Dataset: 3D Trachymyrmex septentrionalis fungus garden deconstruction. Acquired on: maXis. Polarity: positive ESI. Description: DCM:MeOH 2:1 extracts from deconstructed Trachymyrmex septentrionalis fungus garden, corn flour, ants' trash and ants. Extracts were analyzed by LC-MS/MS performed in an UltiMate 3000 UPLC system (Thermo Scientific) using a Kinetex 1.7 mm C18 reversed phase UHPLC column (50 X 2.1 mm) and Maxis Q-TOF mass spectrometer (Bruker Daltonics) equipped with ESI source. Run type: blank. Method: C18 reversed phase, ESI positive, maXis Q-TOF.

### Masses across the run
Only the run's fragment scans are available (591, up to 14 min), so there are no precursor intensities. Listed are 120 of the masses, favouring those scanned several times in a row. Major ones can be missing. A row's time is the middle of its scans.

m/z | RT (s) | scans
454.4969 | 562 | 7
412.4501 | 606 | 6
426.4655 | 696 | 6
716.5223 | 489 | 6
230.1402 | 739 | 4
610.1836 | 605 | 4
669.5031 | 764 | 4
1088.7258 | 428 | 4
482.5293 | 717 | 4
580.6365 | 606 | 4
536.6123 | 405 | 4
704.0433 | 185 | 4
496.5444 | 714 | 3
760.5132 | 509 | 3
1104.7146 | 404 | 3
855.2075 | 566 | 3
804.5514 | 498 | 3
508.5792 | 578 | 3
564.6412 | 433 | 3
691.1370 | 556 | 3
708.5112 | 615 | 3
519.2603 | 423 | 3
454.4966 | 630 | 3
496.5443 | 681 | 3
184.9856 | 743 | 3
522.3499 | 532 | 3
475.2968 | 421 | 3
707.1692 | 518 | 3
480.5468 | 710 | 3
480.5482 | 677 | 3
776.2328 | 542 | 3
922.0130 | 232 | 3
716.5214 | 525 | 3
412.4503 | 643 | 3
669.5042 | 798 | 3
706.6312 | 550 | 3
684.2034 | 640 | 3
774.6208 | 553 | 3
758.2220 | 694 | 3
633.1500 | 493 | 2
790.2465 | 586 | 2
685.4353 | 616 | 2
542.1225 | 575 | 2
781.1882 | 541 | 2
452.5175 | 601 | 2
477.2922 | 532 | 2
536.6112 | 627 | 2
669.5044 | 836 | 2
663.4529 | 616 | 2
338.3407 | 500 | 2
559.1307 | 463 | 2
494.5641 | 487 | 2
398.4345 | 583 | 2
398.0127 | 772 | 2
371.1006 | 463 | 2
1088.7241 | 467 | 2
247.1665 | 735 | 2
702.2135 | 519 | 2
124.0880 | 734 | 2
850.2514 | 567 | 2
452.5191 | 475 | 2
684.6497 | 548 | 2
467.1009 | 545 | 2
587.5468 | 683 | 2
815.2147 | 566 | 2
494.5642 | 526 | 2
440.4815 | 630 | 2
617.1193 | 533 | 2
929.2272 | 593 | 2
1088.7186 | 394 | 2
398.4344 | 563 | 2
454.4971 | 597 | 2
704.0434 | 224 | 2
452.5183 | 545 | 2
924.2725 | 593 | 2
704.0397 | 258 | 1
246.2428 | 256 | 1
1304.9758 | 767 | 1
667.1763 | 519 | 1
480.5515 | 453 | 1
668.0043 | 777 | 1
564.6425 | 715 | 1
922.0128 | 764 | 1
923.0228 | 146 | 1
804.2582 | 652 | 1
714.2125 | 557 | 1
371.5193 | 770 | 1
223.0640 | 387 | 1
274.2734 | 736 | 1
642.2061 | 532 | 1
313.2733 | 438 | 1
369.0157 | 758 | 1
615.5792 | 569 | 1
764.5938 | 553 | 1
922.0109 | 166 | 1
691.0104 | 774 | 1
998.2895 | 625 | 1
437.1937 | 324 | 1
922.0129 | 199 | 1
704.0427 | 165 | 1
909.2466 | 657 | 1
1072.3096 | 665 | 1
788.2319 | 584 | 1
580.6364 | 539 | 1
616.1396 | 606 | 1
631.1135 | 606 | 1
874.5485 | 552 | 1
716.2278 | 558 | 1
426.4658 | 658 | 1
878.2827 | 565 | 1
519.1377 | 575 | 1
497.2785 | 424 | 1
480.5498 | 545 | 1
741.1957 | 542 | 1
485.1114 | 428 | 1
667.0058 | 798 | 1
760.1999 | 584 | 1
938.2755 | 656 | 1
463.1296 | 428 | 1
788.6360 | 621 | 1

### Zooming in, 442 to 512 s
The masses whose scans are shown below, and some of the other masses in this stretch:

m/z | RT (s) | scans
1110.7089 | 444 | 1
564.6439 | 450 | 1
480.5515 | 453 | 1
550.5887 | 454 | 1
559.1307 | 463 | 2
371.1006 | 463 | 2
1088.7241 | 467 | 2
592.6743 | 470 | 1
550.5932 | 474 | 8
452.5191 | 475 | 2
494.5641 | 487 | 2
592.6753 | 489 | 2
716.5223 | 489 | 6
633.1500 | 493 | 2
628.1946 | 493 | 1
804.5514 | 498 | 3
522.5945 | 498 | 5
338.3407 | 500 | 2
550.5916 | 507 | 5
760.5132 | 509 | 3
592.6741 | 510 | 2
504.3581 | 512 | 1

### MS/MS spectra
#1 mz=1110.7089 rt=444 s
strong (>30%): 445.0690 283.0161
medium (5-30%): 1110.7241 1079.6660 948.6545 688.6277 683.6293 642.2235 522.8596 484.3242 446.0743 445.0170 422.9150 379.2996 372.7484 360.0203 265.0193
Ion formula probably C54H106NNaO18P+.

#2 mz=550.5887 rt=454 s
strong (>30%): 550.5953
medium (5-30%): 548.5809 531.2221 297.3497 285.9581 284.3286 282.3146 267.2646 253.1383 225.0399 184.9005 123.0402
Ion formula probably C37H76NO+. A better scan would help confirm this.

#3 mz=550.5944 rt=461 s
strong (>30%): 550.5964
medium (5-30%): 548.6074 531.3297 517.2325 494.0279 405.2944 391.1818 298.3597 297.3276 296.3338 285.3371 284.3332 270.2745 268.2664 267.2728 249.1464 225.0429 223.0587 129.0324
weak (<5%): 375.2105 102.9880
Ion formula probably C37H76NO+. A better scan would help confirm this.

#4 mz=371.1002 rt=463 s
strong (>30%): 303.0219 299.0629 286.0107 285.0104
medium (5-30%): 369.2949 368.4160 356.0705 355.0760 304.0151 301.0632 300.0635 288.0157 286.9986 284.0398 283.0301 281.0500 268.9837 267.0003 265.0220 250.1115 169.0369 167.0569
Reads as siloxane background ion. Confidence 0.95.

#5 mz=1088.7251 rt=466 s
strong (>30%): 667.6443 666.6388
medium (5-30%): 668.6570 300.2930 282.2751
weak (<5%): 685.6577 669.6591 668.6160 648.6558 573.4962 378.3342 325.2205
Ion formula probably C54H107NO18P+. Confidence 0.73. Likely class: Sphingolipids.
Fragment ions: 668.6570: C42H86NO4+ | 668.6160: C41H83NO3P+ | 666.6388: C42H84NO4+
Possible structures for C54H106NO18P [M+H]+ (probability): MIPC t18:0/24:0, CCCCCCCCCCCCCCCCCCCCCCC(O)C(=O)NC(COP(=O)(O)OC1C(O)C(O)C(O)C(O)C1OC1OC(CO)C(O)C(O)C1O)C(O)C(O)CCCCCCCCCCCCCC, p=0.15 | other, p=0.85

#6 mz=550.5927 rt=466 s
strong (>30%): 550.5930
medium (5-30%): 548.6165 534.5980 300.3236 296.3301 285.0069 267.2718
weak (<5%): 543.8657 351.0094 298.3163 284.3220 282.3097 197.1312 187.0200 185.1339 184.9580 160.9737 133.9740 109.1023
Ion formula probably C37H76NO+. A better scan would help confirm this.

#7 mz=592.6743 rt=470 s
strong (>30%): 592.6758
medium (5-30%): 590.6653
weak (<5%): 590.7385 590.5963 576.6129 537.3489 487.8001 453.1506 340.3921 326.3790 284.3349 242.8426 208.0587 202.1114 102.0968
Ion formula probably C41H86N+.

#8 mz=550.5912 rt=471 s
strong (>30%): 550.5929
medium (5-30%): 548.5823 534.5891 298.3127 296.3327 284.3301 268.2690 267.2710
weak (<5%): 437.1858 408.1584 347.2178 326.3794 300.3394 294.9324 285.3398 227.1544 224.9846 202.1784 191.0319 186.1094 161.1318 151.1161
Ion formula probably C37H76NO+.

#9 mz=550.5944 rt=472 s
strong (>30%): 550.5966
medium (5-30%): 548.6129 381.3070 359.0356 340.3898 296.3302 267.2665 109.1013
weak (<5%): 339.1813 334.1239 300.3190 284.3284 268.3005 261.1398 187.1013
Ion formula probably C37H76NO+. A better scan would help confirm this.

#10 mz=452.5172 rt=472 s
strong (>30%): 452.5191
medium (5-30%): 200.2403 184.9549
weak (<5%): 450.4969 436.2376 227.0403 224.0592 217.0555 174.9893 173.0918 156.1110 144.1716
Ion formula probably C31H66N+. A better scan would help confirm this.

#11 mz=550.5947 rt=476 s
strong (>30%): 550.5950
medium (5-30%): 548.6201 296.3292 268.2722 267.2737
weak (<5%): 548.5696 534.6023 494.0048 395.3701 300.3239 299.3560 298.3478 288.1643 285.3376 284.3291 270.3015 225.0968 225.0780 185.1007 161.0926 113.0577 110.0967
Ion formula probably C37H76NO+. A better scan would help confirm this.

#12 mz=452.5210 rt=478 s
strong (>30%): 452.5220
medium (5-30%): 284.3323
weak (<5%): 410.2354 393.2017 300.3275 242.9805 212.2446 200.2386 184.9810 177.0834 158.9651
Ion formula probably C31H66N+. A better scan would help confirm this.

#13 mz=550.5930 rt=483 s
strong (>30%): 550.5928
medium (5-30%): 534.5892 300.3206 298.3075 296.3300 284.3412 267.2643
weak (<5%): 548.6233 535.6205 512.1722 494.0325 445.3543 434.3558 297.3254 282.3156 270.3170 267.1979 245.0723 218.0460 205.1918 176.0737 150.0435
Ion formula probably C37H76NO+. A better scan would help confirm this.

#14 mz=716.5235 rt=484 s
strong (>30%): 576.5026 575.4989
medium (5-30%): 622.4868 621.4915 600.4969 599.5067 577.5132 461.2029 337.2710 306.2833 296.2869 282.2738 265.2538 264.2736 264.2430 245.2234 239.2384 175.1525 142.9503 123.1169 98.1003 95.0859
Likely formula C39H74NO8P ([M+H]+, ion C39H75NO8P+). Confidence 0.84.
Fragment ions: 622.4868: C33H69NO7P+ (loss of C6H6O) | 576.5026: C36H66NO4+ (loss of C3H9O4P) | 265.2538: C18H33O+ | 239.2384: C16H31O+ | 123.1169: C9H15+ | 95.0859: C7H11+

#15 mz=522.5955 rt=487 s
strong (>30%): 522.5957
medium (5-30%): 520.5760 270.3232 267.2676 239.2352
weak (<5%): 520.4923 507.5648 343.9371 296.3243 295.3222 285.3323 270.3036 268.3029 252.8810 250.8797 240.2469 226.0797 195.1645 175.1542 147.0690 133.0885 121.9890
Ion formula probably C36H76N+.

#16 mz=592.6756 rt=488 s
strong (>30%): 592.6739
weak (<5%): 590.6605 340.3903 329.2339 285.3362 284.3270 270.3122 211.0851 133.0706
Composition C41H86N+; not identified further. A better scan would help confirm this.

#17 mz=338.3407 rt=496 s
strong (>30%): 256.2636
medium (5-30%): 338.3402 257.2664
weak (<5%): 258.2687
Tentatively N-cyclohexylhexadecanamide, CCCCCCCCCCCCCCCC(=O)NC1CCCCC1 or a related isomer (C22H43NO, [M+H]+). A better scan would help confirm this. Confidence 0.67.
Fragment ions: 338.3402: C22H44NO+ precursor | 256.2636: C16H34NO+ (loss of C6H10)

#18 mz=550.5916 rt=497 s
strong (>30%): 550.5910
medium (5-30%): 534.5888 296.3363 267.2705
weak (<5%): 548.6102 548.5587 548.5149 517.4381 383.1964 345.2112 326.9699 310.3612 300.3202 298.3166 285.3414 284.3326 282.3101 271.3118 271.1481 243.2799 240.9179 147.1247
Ion formula probably C37H76NO+.

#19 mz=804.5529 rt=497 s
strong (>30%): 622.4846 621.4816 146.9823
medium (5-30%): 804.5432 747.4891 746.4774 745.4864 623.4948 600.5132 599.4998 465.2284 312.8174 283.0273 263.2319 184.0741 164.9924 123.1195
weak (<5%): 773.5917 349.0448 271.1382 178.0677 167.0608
Ion formula probably C44H80NNaO8P+. Confidence 0.77.
Fragment ions: 746.4774: C40H70NNaO8P+ (loss of C4H10) | 164.9924: C2H7NaO5P+ | 146.9823: C2H5NaO4P+

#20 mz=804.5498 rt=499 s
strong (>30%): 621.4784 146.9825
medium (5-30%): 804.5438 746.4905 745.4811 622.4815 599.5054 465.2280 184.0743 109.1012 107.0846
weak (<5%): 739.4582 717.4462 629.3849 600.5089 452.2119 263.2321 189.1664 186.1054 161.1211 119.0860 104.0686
Ion formula probably C46H79NO8P+.

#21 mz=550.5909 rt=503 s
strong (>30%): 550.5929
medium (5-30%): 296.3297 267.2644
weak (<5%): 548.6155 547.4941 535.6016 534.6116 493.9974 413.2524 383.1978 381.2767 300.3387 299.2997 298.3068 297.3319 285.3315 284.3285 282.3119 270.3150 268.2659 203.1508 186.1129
Ion formula probably C37H76NO+.

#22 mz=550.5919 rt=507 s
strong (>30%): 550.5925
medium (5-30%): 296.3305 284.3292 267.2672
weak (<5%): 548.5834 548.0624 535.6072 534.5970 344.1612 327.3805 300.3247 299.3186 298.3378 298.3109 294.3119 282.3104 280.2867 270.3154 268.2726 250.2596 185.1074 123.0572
Ion formula probably C37H76NO+. A better scan would help confirm this.

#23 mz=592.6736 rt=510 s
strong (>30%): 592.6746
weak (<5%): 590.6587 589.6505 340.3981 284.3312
Composition C41H86N+; not identified further.

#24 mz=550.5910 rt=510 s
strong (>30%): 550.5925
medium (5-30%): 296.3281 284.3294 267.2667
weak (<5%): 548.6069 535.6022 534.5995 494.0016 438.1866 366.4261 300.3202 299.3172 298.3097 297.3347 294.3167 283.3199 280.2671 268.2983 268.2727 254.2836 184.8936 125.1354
Ion formula probably C37H76NO+. A better scan would help confirm this.

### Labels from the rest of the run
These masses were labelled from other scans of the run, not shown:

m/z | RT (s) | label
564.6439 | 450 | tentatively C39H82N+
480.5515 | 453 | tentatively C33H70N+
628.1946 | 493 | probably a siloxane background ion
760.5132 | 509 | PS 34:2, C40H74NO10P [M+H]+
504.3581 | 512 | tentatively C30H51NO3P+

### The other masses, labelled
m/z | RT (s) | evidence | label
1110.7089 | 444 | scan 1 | tentatively C54H106NNaO18P+
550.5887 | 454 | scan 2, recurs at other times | tentatively C37H76NO+ (perhaps background, or a peak's tail)
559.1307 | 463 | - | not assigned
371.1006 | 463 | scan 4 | probably a siloxane background ion
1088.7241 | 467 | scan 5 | tentatively C54H107NO18P+
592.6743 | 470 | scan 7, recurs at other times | tentatively C41H86N+ (perhaps background, or a peak's tail)
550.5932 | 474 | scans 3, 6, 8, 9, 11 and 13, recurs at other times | tentatively C37H76NO+ (perhaps background, or a peak's tail)
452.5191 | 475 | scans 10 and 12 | tentatively C31H66N+
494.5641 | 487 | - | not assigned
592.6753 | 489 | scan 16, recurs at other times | probably C41H86N+ (perhaps background, or a peak's tail)
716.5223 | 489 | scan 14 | probably C39H74NO8P [M+H]+
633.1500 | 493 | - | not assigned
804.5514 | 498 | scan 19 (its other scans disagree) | tentatively C44H80NNaO8P+
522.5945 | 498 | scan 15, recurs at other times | tentatively C36H76N+ (perhaps background, or a peak's tail)
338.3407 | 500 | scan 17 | tentatively N-cyclohexylhexadecanamide or an isomer, C22H43NO [M+H]+, usually a lab contaminant
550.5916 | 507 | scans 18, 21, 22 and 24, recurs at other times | tentatively C37H76NO+ (perhaps background, or a peak's tail)
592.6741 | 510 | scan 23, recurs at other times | probably C41H86N+ (perhaps background, or a peak's tail)